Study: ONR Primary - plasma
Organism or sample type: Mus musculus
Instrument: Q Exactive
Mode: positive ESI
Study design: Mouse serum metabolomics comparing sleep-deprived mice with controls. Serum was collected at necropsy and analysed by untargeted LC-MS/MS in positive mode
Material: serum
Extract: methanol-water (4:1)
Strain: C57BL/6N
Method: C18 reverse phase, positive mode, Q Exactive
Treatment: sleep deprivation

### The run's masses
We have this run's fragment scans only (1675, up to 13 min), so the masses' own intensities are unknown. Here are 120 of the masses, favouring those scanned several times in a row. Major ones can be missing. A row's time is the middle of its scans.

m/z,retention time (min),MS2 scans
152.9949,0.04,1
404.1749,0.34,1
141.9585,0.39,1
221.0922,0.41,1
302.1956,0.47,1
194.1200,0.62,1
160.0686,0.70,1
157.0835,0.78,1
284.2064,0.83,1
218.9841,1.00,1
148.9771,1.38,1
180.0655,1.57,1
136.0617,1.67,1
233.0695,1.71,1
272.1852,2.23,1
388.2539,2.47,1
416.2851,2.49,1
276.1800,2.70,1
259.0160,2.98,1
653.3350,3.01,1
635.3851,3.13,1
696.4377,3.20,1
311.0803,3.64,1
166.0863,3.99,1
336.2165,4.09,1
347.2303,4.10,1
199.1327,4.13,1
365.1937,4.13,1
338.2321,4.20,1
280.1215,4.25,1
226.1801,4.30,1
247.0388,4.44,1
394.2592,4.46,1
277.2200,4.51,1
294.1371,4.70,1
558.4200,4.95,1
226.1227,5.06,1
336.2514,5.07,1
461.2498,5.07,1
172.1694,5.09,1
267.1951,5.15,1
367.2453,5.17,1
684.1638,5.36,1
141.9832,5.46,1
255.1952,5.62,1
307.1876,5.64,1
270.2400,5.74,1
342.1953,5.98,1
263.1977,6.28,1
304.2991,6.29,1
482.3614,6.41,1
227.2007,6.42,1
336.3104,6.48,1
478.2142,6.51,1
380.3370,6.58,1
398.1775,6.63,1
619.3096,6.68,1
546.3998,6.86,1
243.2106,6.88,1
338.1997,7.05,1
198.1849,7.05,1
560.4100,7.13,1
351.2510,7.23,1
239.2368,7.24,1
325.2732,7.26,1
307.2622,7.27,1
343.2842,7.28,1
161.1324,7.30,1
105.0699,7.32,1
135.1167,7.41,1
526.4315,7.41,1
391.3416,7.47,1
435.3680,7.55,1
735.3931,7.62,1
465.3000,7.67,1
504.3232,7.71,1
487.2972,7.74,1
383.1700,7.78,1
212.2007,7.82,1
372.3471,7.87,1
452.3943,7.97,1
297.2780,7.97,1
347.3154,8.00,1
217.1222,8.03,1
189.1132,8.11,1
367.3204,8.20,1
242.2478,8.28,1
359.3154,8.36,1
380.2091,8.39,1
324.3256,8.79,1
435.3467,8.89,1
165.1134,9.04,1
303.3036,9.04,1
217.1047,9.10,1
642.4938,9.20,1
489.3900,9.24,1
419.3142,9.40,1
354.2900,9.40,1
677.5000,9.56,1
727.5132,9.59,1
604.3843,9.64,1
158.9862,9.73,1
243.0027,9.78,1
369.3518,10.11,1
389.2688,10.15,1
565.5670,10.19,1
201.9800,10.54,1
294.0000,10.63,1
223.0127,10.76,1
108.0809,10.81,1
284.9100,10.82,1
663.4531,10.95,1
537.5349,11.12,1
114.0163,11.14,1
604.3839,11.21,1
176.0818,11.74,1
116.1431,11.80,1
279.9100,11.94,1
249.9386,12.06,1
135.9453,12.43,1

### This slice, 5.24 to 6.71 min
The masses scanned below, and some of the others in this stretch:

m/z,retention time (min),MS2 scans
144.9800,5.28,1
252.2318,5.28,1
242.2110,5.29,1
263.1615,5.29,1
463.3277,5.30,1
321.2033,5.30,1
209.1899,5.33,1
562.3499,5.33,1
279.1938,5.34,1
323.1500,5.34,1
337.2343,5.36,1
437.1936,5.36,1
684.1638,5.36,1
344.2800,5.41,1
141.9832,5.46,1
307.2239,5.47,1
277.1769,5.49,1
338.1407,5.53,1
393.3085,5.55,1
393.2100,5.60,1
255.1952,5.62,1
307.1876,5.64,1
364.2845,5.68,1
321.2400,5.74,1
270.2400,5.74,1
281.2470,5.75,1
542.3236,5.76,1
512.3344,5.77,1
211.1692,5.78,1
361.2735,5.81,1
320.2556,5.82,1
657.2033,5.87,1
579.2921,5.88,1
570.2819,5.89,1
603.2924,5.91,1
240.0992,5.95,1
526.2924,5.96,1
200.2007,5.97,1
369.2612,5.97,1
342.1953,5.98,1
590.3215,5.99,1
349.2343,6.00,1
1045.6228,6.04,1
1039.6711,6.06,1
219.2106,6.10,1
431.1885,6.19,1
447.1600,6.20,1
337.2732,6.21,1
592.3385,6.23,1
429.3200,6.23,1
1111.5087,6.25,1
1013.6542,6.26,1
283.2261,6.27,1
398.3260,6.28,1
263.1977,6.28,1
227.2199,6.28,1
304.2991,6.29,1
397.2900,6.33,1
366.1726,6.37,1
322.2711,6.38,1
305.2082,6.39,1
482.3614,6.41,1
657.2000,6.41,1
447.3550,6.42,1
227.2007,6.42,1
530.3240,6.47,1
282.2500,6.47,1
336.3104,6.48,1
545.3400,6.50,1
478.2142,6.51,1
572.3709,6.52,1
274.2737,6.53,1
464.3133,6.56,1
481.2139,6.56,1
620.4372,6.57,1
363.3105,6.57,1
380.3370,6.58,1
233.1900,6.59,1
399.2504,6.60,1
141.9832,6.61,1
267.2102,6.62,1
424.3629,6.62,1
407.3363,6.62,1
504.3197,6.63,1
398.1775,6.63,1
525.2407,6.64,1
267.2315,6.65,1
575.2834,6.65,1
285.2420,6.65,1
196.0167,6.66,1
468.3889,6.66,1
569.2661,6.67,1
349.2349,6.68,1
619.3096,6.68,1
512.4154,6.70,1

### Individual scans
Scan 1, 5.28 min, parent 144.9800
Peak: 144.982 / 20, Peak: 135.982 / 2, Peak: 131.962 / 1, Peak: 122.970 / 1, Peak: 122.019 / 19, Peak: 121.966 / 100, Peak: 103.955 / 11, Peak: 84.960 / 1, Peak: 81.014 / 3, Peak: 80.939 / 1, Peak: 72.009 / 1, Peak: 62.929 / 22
Reads as inorganic or metal-containing ion. Confidence 0.80.

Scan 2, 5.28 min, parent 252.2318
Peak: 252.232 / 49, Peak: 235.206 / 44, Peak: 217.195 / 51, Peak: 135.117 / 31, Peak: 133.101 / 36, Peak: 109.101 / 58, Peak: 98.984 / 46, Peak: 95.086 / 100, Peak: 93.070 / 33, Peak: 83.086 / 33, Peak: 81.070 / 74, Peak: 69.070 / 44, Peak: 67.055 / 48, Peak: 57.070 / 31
Tentatively the lipid FA 16:2 amide (C16H29NO, [M+H]+). Confidence 0.55.
Annotated peaks: 252.232 = precursor | 235.206 = C16H27O+ (loss of NH3) | 217.195 = C16H25+ (loss of H2O + NH3) | 135.117 = C10H15+ (loss of C6H15NO) | 133.101 = C10H13+ | 109.101 = C8H13+ (loss of C8H17NO) | 95.086 = C7H11+ (loss of C9H19NO) | 93.070 = C7H9+ (loss of C9H21NO) | 83.086 = C6H11+ (loss of C10H19NO) | 81.070 = C6H9+ (loss of C10H21NO) | 69.070 = C5H9+ (loss of C11H21NO) | 67.055 = C5H7+ (loss of C11H23NO) | 57.070 = C4H9+ (loss of C12H21NO)

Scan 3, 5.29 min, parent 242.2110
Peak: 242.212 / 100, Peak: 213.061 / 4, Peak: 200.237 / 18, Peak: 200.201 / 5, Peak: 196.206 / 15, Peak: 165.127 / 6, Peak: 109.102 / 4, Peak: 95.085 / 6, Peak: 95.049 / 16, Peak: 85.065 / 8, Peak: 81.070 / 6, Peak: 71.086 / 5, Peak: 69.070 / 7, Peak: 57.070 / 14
Best ion formula, uncertain: C14H28NO2+. Confidence 0.84.
Annotated peaks: 242.212 = precursor | 200.201 = C12H26NO+ (loss of C2H2O) | 196.206 = C13H26N+ (loss of CH2O2) | 165.127 = C11H17O+ | 109.102 = C8H13+ (loss of C6H15NO2) | 95.085 = C7H11+ (loss of C7H17NO2) | 95.049 = C6H7O+ | 85.065 = C5H9O+ (loss of C9H19NO) | 81.070 = C6H9+ (loss of C8H19NO2) | 71.086 = C5H11+ (loss of C9H17NO2) | 69.070 = C5H9+ (loss of C9H19NO2) | 57.070 = C4H9+ (loss of C10H19NO2)

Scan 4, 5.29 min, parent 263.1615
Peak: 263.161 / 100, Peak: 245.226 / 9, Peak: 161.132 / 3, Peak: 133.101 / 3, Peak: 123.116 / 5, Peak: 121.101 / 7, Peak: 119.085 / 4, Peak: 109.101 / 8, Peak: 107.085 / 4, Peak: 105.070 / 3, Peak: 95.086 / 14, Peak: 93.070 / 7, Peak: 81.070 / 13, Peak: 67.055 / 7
Best ion formula, uncertain: C14H24NaO3+. Confidence 0.72.
Annotated peaks: 263.161 = precursor | 161.132 = C12H17+ | 133.101 = C10H13+ | 123.116 = C9H15+ (loss of C5H9NaO3) | 121.101 = C9H13+ (loss of C5H11NaO3) | 119.085 = C9H11+ | 109.101 = C8H13+ (loss of C6H11NaO3) | 107.085 = C8H11+ (loss of C6H13NaO3) | 105.070 = C8H9+ | 95.086 = C7H11+ (loss of C7H13NaO3) | 93.070 = C7H9+ (loss of C7H15NaO3) | 81.070 = C6H9+ (loss of C8H15NaO3) | 67.055 = C5H7+ (loss of C9H17NaO3)

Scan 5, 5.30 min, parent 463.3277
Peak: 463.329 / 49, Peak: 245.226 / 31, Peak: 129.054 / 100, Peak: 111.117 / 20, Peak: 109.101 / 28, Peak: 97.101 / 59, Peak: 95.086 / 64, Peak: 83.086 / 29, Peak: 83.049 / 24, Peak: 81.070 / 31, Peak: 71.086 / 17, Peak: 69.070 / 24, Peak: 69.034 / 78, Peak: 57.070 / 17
C24H47O8+; most likely C24H46O8 as [M+H]+. No structure assigned. Confidence 0.76.
Structure candidates for C24H46O8 [M+H]+, most likely first: CCCCCCCCC1OC1CCCCCCCC(=O)OCC(O)C(O)C(O)C(O)CO 9% | CCCCCCCCC(O)C(O)CCCCCCCC(=O)OCC(O)C1OCC(O)C1O (in silico) 7% | other 84%
Annotated peaks: 463.329 = precursor | 245.226 = C18H29+ | 129.054 = C6H9O3+ | 111.117 = C8H15+ | 109.101 = C8H13+ | 97.101 = C7H13+ | 95.086 = C7H11+ | 83.086 = C6H11+ | 83.049 = C5H7O+ | 81.070 = C6H9+ | 71.086 = C5H11+ | 69.070 = C5H9+ | 69.034 = C4H5O+ | 57.070 = C4H9+

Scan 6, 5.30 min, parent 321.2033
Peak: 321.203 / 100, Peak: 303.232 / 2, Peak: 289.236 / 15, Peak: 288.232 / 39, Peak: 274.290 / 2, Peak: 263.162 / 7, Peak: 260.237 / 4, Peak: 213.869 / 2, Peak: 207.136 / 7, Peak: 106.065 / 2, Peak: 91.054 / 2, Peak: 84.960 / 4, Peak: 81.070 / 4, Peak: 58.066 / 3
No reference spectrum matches. Formula: undetermined. Fragments with one fitting formula: 91.054 C7H7+, 81.070 C6H9+, 58.066 C3H8N+.

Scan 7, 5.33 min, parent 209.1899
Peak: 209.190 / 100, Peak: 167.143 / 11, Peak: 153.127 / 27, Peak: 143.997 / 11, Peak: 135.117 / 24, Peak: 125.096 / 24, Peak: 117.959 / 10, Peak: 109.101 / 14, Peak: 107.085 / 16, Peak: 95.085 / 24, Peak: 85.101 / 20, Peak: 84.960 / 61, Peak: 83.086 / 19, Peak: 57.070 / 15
Composition C14H25O+; not identified further. Confidence 0.97.
Annotated peaks: 209.190 = precursor | 167.143 = C11H19O+ (loss of C3H6) | 153.127 = C10H17O+ (loss of C4H8) | 135.117 = C10H15+ (loss of C4H10O) | 125.096 = C8H13O+ (loss of C6H12) | 109.101 = C8H13+ (loss of C6H12O) | 107.085 = C8H11+ (loss of C6H14O) | 95.085 = C7H11+ (loss of C7H14O) | 85.101 = C6H13+ (loss of C8H12O) | 83.086 = C6H11+ (loss of C8H14O) | 57.070 = C4H9+ (loss of C10H16O)

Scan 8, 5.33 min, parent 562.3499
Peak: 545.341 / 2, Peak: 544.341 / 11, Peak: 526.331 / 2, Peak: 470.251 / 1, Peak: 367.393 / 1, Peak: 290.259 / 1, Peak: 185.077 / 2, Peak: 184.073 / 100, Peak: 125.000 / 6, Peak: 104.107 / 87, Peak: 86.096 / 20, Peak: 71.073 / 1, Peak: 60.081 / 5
Likely the lipid PC 20:2 (C28H52NO8P, [M+H]+). Confidence 0.83.
Annotated peaks: 544.341 = C28H51NO7P+ (loss of H2O) | 184.073 = C5H15NO4P+ | 125.000 = C2H6O4P+ | 104.107 = C5H14NO+ | 86.096 = C5H12N+ | 60.081 = C3H10N+

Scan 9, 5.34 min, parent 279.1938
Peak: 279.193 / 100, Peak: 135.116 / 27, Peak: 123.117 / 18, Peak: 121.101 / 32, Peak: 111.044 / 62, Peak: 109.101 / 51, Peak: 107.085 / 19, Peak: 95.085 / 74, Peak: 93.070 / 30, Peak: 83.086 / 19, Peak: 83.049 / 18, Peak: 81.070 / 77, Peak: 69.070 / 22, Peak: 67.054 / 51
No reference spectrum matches. Formula: undetermined. Fragments with one fitting formula: 135.116 C10H15+, 123.117 C9H15+, 121.101 C9H13+, 111.044 C6H7O2+, 109.101 C8H13+, 107.085 C8H11+, 95.085 C7H11+, 93.070 C7H9+, 83.086 C6H11+, 83.049 C5H7O+, 81.070 C6H9+, 69.070 C5H9+, 67.054 C5H7+.

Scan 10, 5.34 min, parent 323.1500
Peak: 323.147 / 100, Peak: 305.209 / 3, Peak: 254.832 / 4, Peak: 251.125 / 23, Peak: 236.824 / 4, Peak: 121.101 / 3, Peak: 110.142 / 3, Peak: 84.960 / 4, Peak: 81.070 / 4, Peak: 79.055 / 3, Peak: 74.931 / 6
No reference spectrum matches. Formula: undetermined. Fragments with one fitting formula: 121.101 C9H13+, 81.070 C6H9+, 79.055 C6H7+.

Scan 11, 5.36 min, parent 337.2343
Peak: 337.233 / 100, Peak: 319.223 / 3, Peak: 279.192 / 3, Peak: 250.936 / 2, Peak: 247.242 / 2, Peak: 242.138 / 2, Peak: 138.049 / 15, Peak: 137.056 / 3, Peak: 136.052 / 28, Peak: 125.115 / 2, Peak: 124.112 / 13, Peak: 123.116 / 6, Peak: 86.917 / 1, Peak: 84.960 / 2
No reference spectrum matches. Formula: undetermined. Fragments with one fitting formula: 124.112 C8H14N+, 123.116 C9H15+.

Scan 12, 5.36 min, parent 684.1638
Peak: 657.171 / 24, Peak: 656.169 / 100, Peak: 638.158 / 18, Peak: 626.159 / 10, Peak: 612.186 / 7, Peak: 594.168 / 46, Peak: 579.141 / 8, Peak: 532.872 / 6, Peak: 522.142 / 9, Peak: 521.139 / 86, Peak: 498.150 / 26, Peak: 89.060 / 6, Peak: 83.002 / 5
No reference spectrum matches. Ranked ion formulas (unconfirmed): C24H35N3O18P+, score 0.18. Losses from the precursor: CO to 656.169, CH2O2 to 638.158. Fragments with one fitting formula: 89.060 C4H9O2+.

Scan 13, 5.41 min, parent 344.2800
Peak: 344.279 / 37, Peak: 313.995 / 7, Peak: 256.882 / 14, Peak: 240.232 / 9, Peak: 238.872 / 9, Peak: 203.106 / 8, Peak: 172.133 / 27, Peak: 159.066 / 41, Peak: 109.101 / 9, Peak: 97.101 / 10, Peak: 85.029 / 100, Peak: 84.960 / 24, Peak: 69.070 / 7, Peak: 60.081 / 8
Composition C19H38NO4+; not identified further. Confidence 0.93.
Annotated peaks: 344.279 = precursor | 240.232 = C15H30NO+ (loss of C4H8O3) | 172.133 = C9H18NO2+ (loss of C10H20O2) | 159.066 = C7H11O4+ (loss of C12H27N) | 109.101 = C8H13+ | 97.101 = C7H13+ | 85.029 = C4H5O2+ | 69.070 = C5H9+ | 60.081 = C3H10N+

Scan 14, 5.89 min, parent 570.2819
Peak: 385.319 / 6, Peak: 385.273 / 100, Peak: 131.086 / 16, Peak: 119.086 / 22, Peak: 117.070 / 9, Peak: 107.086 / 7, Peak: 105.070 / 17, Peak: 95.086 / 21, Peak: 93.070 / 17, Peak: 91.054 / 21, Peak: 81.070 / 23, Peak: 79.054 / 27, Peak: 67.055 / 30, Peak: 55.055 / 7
Composition C28H45NO9P+; not identified further. Confidence 1.00. Class: Glycerophospholipids.
Annotated peaks: 385.273 = C25H37O3+ (loss of C3H8NO6P) | 131.086 = C10H11+ | 119.086 = C9H11+ | 117.070 = C9H9+ | 107.086 = C8H11+ | 105.070 = C8H9+ | 95.086 = C7H11+ | 93.070 = C7H9+ | 91.054 = C7H7+ | 81.070 = C6H9+ | 79.054 = C6H7+ | 67.055 = C5H7+ | 55.055 = C4H7+

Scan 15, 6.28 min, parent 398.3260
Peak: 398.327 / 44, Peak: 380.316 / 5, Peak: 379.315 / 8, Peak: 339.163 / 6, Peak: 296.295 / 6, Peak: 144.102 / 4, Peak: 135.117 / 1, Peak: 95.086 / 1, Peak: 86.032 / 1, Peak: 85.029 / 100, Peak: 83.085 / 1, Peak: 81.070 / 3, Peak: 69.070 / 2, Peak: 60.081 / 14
Composition C23H44NO4+; not identified further. Confidence 1.00.
Annotated peaks: 398.327 = precursor | 380.316 = C23H42NO3+ (loss of H2O) | 296.295 = C19H38NO+ (loss of C4H6O3) | 85.029 = C4H5O2+ | 60.081 = C3H10N+

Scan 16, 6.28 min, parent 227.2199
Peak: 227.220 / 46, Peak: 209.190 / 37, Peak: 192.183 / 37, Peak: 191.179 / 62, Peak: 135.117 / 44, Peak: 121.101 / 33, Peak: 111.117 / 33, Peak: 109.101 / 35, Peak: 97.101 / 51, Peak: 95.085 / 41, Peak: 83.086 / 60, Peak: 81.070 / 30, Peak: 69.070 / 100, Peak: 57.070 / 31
Composition C14H28NO+; not identified further. The selected precursor is its M+1 isotope peak. Confidence 0.98.

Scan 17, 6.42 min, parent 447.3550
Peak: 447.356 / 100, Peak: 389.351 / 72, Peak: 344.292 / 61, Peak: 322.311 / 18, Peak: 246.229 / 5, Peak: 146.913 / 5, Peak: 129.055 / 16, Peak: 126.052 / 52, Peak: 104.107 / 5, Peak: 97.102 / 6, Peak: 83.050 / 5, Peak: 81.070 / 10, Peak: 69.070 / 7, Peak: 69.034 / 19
C25H48N2NaO3+; most likely C25H48N2O3 as [M+Na]+. No structure assigned. Confidence 0.77.
Structure candidates for C25H48N2O3 [M+Na]+, most likely first: CCCCCCCCC=CCCCCCCCC(=O)NCCC[N+](C)(C)CC(=O)[O-] 52% | other 48%
Annotated peaks: 447.356 = precursor | 389.351 = C23H46N2NaO+ (loss of C2H2O2) | 344.292 = C21H39NNaO+ (loss of C4H9NO2) | 322.311 = C21H40NO+ (loss of C4H8NNaO2) | 129.055 = C6H9O3+ | 126.052 = C4H9NNaO2+ | 104.107 = C5H14NO+ | 97.102 = C7H13+ | 83.050 = C5H7O+ | 81.070 = C6H9+ | 69.070 = C5H9+ | 69.034 = C4H5O+

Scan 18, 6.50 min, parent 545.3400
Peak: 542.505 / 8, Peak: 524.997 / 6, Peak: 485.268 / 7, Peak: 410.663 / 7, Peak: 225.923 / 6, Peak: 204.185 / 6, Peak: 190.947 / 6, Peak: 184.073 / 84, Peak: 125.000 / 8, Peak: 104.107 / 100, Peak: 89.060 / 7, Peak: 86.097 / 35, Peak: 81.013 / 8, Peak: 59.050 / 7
Likely the lipid LPC 18:1 (C26H52NO7P, [M+Na]+). The selected precursor is its M+1 isotope peak. Confidence 0.82.

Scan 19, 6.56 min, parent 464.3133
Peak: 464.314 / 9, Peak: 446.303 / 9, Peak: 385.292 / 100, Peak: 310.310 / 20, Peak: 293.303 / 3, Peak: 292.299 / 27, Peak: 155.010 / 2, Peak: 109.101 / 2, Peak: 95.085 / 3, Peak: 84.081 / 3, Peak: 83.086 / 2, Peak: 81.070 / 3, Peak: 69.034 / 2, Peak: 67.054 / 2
Composition C23H47NO6P+; not identified further.

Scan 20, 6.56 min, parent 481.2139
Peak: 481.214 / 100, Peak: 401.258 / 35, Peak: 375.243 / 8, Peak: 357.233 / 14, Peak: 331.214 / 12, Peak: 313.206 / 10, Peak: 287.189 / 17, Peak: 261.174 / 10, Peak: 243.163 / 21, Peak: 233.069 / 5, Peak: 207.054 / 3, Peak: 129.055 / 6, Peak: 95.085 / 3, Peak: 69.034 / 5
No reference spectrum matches. Formula: undetermined. Losses from the precursor: SO3 to 401.258. Fragments with one fitting formula: 129.055 C6H9O3+, 95.085 C7H11+, 69.034 C4H5O+.

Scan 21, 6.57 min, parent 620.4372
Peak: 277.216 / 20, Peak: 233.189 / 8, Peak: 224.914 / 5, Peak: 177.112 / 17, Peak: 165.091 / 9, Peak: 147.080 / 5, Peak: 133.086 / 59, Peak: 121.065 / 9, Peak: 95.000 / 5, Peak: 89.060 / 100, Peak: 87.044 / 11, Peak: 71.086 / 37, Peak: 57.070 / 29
Level 3: related to the [M+NH4]+ ion of Nonoxynol-9, CCCCCCCCCc1ccc(OCCOCCOCCOCCOCCOCCOCCOCCOCCO)cc1, with -CH2 (-14.0157 Da). That gives C32H58O10 ([M+NH4]+). Probably one CH2 fewer (demethylated form or lower homolog); the site is not known. The link is tentative.
Annotated peaks: 277.216 = C18H29O2+ | 233.189 = C16H25O+ | 177.112 = C8H17O4+ | 165.091 = C10H13O2+ | 147.080 = C10H11O+ | 133.086 = C6H13O3+ | 121.065 = C8H9O+ | 89.060 = C4H9O2+ | 87.044 = C4H7O2+ | 71.086 = C5H11+ | 57.070 = C4H9+

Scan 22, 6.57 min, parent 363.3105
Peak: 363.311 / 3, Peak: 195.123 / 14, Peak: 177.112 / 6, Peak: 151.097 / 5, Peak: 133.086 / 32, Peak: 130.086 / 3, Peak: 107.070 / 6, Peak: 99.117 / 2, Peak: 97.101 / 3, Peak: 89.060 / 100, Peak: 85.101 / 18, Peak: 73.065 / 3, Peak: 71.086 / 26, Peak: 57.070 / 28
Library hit: 3,6,9,12-Tetraoxatetracosan-1-ol; C20H42O5; [M+H]+; C(COCCOCCO)OCCOCCCCCCCCCCCC. Chain, branch and double-bond positions are not determined.
Annotated peaks: 363.311 = precursor | 195.123 = C8H19O5+ (loss of C12H24) | 151.097 = C6H15O4+ | 107.070 = C4H11O3+ | 99.117 = C7H15+ | 97.101 = C7H13+ | 85.101 = C6H13+ | 73.065 = C4H9O+ | 71.086 = C5H11+ | 57.070 = C4H9+

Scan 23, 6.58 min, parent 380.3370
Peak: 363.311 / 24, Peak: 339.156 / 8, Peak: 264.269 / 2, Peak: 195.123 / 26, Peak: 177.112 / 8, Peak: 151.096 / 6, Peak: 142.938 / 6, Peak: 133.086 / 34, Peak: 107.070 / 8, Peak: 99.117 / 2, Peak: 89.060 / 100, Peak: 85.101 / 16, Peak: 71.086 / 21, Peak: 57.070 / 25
Appears at about the same time as scan 22, and together they fit one molecule, C20H42O5, as [M+H]+ there and [M+NH4]+ here. 3,6,9,12-Tetraoxatetracosan-1-ol, CCCCCCCCCCCCOCCOCCOCCOCCO or a close isomer (C20H42O5, [M+NH4]+). Confidence 0.97.
Structure candidates for C20H42O5 [M+NH4]+, most likely first: 3,6,9,12-Tetraoxatetracosan-1-ol, CCCCCCCCCCCCOCCOCCOCCOCCO 40% | 2-[2-[2-[2-(5-methylundecoxy)ethoxy]ethoxy]ethoxy]ethanol, CCCCCCC(C)CCCCOCCOCCOCCOCCO 5% | other 55%
Annotated peaks: 363.311 = C20H43O5+ (loss of NH3) | 195.123 = C8H19O5+ (loss of C12H27N) | 151.096 = C6H15O4+ | 107.070 = C4H11O3+ | 85.101 = C6H13+ | 71.086 = C5H11+ | 57.070 = C4H9+

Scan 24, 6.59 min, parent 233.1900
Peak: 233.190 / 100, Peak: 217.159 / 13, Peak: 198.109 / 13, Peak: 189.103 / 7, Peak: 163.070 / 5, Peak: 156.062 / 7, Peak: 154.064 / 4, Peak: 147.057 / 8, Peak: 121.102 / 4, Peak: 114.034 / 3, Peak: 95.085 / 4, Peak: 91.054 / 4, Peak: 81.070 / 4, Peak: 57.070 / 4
Best ion formula, uncertain: C16H25O+. Possibly formed in the source.

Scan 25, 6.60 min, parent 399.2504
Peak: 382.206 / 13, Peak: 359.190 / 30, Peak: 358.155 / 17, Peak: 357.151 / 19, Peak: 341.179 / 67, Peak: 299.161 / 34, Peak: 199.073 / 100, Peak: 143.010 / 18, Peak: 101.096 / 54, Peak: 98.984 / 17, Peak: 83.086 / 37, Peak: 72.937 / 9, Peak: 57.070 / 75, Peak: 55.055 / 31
Tentatively Tri(butoxyethyl)phosphate, CCCCOCCOP(=O)(OCCOCCCC)OCCOCCCC (C18H39O7P, [M+H]+). Confidence 0.65.
Structure candidates for C18H39O7P [M+H]+, most likely first: Tri(butoxyethyl)phosphate, CCCCOCCOP(=O)(OCCOCCCC)OCCOCCCC 65% | tris(2-butan-2-yloxyethyl) phosphate, CCC(C)OCCOP(=O)(OCCOC(C)CC)OCCOC(C)CC 5% | tris[2-(2-methylpropoxy)ethyl] phosphate, CC(C)COCCOP(=O)(OCCOCC(C)C)OCCOCC(C)C 5% | other 25%
Annotated peaks: 299.161 = C12H28O6P+ (loss of C6H12O) | 199.073 = C6H16O5P+ | 143.010 = C2H8O5P+ | 101.096 = C6H13O+ | 98.984 = H4O4P+ | 83.086 = C6H11+ | 57.070 = C4H9+ | 55.055 = C4H7+

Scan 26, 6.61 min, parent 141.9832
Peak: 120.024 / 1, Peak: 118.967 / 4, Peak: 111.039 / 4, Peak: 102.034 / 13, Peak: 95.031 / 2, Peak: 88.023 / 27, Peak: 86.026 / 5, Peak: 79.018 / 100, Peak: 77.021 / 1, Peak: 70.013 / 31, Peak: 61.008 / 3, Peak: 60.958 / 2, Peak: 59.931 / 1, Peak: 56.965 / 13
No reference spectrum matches. Formula: undetermined. Fragments with one fitting formula: 79.018 C5H3O+.

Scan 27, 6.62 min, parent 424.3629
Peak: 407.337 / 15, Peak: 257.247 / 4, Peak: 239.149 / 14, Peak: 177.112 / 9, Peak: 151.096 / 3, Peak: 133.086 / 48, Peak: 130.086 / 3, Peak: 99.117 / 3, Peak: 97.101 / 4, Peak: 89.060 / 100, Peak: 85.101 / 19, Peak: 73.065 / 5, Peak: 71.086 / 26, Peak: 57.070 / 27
Tentatively Laureth-5, CCCCCCCCCCCCOCCOCCOCCOCCOCCO or a related isomer (C22H46O6, [M+NH4]+). Confidence 0.69.
Annotated peaks: 407.337 = C22H47O6+ (loss of NH3) | 239.149 = C10H23O6+ (loss of C12H27N) | 85.101 = C6H13+ | 73.065 = C4H9O+ | 71.086 = C5H11+ | 57.070 = C4H9+

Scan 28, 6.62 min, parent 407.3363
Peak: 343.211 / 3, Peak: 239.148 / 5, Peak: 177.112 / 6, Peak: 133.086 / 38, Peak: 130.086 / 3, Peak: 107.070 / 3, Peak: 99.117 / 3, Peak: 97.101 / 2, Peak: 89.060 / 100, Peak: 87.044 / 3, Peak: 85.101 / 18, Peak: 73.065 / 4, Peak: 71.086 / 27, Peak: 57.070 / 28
Appears at about the same time as scan 27, and together they fit one molecule, C22H46O6, as [M+NH4]+ there and [M+H]+ here. The ion is then C22H47O6+.
Annotated peaks: 239.148 = C10H23O6+ (loss of C12H24) | 85.101 = C6H13+ | 73.065 = C4H9O+ | 71.086 = C5H11+ | 57.070 = C4H9+

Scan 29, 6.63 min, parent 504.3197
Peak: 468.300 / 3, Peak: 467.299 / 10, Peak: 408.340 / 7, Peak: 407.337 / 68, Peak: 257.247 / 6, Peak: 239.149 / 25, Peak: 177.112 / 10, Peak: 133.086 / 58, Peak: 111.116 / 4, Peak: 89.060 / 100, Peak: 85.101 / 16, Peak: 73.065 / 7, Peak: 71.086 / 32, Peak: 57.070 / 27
[M+NH4]+ of C22H46O9S; probably C12-alkyl-5-ethoxy-sulfate, CCCCCCCCCCCCOCCOCCOCCOCCOCCOS(=O)(=O)O or a near isomer. Confidence 0.72.
Annotated peaks: 407.337 = C22H47O6+ (loss of H3NO3S) | 257.247 = C16H33O2+ | 239.149 = C10H23O6+ | 177.112 = C8H17O4+ | 133.086 = C6H13O3+ | 111.116 = C8H15+ | 89.060 = C4H9O2+ | 85.101 = C6H13+ | 73.065 = C4H9O+ | 71.086 = C5H11+ | 57.070 = C4H9+

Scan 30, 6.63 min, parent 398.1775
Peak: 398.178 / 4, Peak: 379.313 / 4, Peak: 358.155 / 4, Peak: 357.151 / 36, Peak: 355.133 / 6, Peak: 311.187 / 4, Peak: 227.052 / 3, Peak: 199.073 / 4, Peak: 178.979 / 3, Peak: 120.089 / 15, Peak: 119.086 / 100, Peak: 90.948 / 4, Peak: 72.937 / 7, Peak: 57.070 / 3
Probably not a sample metabolite as such: iron adduct ion, FeC16H38O5S+. Confidence 0.50.

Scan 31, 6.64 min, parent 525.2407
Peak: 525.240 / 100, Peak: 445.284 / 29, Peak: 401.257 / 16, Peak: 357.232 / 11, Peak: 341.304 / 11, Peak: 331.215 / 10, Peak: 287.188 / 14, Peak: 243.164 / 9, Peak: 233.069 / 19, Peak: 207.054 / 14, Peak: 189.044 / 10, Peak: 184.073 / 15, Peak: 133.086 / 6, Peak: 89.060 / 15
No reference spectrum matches. Formula: undetermined. Losses from the precursor: SO3 to 445.284. Fragments with one fitting formula: 133.086 C6H13O3+, 89.060 C4H9O2+. Commonly read as 133.086 (polyethylene glycol unit), 89.060 (polyethylene glycol unit), though other structures fit.

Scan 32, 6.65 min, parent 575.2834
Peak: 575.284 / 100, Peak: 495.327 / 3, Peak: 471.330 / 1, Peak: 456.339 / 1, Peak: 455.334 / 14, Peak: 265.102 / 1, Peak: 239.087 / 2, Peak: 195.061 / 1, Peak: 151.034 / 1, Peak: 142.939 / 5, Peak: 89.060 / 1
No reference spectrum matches. Formula: undetermined. Losses from the precursor: SO3 to 495.327. Fragments with one fitting formula: 89.060 C4H9O2+.

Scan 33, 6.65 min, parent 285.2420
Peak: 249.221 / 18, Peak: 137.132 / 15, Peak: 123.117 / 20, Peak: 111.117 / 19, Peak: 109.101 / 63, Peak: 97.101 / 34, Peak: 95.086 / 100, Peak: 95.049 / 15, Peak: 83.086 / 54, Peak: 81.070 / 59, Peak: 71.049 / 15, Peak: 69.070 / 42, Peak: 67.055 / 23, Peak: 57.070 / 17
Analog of FA 18:2;O; mass difference -12.0000, -C. Formula C17H32O3, [M+H]+. Treat the relationship as a lead only.
Annotated peaks: 249.221 = C17H29O+ (loss of 2 H2O) | 137.132 = C10H17+ (loss of C7H16O3) | 123.117 = C9H15+ (loss of C8H18O3) | 111.117 = C8H15+ (loss of C9H18O3) | 109.101 = C8H13+ (loss of C9H20O3) | 97.101 = C7H13+ (loss of C10H20O3) | 95.086 = C7H11+ (loss of C10H22O3) | 83.086 = C6H11+ | 81.070 = C6H9+ | 71.049 = C4H7O+ | 69.070 = C5H9+ | 67.055 = C5H7+ | 57.070 = C4H9+

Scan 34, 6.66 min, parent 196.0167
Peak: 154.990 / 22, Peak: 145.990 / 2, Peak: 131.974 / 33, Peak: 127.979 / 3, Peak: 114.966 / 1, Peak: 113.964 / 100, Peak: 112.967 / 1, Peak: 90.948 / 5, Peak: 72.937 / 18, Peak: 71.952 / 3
Reads as inorganic or metal-containing ion. Confidence 0.80.

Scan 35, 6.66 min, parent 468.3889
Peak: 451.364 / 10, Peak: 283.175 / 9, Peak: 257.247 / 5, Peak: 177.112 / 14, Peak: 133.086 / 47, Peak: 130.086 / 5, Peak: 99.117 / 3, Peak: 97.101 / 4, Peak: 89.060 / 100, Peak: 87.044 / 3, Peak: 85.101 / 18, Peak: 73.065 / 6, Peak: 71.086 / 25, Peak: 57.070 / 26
Tentatively Hexaethylene glycol monododecyl ether, CCCCCCCCCCCCOCCOCCOCCOCCOCCOCCO or a related isomer (C24H50O7, [M+NH4]+). Confidence 0.57.
Annotated peaks: 451.364 = C24H51O7+ (loss of NH3) | 283.175 = C12H27O7+ (loss of C12H27N) | 257.247 = C16H33O2+ | 97.101 = C7H13+ | 85.101 = C6H13+ | 73.065 = C4H9O+ | 71.086 = C5H11+ | 57.070 = C4H9+

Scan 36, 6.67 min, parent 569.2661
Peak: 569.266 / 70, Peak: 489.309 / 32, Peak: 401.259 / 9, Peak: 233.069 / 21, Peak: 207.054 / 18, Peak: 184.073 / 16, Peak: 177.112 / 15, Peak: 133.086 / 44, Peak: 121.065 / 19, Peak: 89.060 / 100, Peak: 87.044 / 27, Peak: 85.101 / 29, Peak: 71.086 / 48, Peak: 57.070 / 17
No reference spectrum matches. Formula: undetermined. Losses from the precursor: SO3 to 489.309. Fragments with one fitting formula: 133.086 C6H13O3+, 121.065 C8H9O+, 89.060 C4H9O2+, 87.044 C4H7O2+, 85.101 C6H13+, 71.086 C5H11+, 57.070 C4H9+. Commonly read as 133.086 (polyethylene glycol unit), 89.060 (polyethylene glycol unit), though other structures fit.

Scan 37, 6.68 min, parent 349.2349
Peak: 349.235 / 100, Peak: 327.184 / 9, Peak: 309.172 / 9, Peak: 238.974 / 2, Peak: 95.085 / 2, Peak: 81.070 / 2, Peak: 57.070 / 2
Best ion formula, uncertain: C19H34NaO4+. A better scan would help confirm this.

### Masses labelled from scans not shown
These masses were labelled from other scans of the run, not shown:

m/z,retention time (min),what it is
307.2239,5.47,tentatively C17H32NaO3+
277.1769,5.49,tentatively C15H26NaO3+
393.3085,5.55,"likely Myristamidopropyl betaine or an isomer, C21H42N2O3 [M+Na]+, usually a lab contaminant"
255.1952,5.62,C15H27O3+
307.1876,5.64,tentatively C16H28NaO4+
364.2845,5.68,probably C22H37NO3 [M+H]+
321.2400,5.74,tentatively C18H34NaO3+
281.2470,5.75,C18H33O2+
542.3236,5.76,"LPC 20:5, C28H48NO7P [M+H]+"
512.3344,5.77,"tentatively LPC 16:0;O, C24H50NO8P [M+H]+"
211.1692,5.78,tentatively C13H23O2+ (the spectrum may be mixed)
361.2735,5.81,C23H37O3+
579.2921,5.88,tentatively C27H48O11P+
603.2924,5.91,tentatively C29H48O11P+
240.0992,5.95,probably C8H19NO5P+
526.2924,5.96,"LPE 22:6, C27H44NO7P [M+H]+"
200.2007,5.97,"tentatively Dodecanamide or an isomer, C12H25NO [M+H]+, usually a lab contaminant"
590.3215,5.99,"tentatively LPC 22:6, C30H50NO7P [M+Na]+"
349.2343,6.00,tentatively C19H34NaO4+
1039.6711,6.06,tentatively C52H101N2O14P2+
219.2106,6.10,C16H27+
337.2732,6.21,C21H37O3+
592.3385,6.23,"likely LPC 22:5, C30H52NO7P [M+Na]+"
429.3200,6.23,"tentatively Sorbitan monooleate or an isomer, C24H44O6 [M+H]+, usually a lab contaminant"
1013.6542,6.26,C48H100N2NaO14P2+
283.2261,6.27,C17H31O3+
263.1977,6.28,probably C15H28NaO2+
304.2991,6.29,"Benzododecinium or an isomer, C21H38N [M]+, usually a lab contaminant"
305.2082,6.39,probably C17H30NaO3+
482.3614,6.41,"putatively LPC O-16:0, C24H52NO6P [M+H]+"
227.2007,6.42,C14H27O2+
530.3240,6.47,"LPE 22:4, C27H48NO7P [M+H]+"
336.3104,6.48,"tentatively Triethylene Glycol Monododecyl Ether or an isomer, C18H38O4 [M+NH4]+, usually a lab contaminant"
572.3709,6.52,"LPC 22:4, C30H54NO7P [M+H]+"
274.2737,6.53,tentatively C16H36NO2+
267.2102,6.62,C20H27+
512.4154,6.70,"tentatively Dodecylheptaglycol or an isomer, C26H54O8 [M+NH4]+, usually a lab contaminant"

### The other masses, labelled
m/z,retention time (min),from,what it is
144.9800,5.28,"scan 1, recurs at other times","probably an inorganic or metal-containing ion (perhaps background, or a peak's tail)"
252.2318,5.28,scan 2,"tentatively FA 16:2 amide, C16H29NO [M+H]+"
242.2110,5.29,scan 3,tentatively C14H28NO2+
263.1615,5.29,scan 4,tentatively C14H24NaO3+
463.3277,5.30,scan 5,probably C24H46O8 [M+H]+
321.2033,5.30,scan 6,unknown
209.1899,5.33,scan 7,C14H25O+
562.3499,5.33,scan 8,"likely PC 20:2, C28H52NO8P [M+H]+"
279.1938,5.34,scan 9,unknown
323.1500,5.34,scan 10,unknown
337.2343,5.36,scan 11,unknown
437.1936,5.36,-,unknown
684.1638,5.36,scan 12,unknown
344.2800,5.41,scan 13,C19H38NO4+
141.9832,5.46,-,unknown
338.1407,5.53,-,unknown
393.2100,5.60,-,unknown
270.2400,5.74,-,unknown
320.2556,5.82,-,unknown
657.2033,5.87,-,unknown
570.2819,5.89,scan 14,C28H45NO9P+
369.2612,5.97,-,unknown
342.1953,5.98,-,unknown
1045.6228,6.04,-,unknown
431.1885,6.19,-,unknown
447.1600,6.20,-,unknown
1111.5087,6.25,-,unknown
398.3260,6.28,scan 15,C23H44NO4+
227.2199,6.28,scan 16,perhaps an isotope peak of C14H28NO+
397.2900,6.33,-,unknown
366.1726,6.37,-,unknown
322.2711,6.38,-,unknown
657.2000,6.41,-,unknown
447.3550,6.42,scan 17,probably C25H48N2O3 [M+Na]+
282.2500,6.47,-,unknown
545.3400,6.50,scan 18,perhaps an isotope peak of C26H52NNaO7P+
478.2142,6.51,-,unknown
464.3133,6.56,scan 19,probably C23H47NO6P+
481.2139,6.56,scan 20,unknown
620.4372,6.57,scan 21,probably C32H58O10 [M+NH4]+
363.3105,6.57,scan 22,"putatively 3,6,9,12-Tetraoxatetracosan-1-ol or an isomer, C20H42O5 [M+H]+, usually a lab contaminant"
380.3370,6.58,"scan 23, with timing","probably [M+NH4]+ of the molecule that gives 363.3105 (putatively 3,6,9,12-Tetraoxatetracosan-1-ol or an isomer), usually a lab contaminant"
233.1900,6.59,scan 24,tentatively C16H25O+
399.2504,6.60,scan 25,"tentatively Tri(butoxyethyl)phosphate, C18H39O7P [M+H]+, usually a lab contaminant"
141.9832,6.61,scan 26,unknown
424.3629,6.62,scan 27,"tentatively Laureth-5 or an isomer, C22H46O6 [M+NH4]+, usually a lab contaminant"
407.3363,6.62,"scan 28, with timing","probably [M+H]+ of the molecule that gives 424.3629 (tentatively Laureth-5 or an isomer), usually a lab contaminant"
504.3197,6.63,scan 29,"likely C12-alkyl-5-ethoxy-sulfate or an isomer, C22H46O9S [M+NH4]+, usually a lab contaminant"
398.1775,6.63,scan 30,probably an iron adduct ion
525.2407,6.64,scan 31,unknown
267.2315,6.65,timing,probably [M+H-H2O]+ of the molecule that gives 285.2420 (C17H32O3)
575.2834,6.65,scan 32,unknown
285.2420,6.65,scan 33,probably C17H32O3 [M+H]+
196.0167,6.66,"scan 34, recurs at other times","probably an inorganic or metal-containing ion (perhaps background, or a peak's tail)"
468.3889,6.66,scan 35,"tentatively Hexaethylene glycol monododecyl ether or an isomer, C24H50O7 [M+NH4]+, usually a lab contaminant"
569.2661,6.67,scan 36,unknown
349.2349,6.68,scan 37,tentatively C19H34NaO4+
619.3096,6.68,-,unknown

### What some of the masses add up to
- At 6.57 min, 2 masses probably come from one molecule, putatively 3,6,9,12-Tetraoxatetracosan-1-ol or an isomer (C20H42O5), usually a lab contaminant: 363.3105 [M+H]+ and 380.3370 [M+NH4]+.
- At 6.62 min, 2 masses probably come from one molecule, tentatively Laureth-5 or an isomer (C22H46O6), usually a lab contaminant: 424.3629 [M+NH4]+ and 407.3363 [M+H]+.
- At 6.65 min, 2 masses probably come from one molecule, C17H32O3: 285.2420 [M+H]+ and 267.2315 [M+H-H2O]+.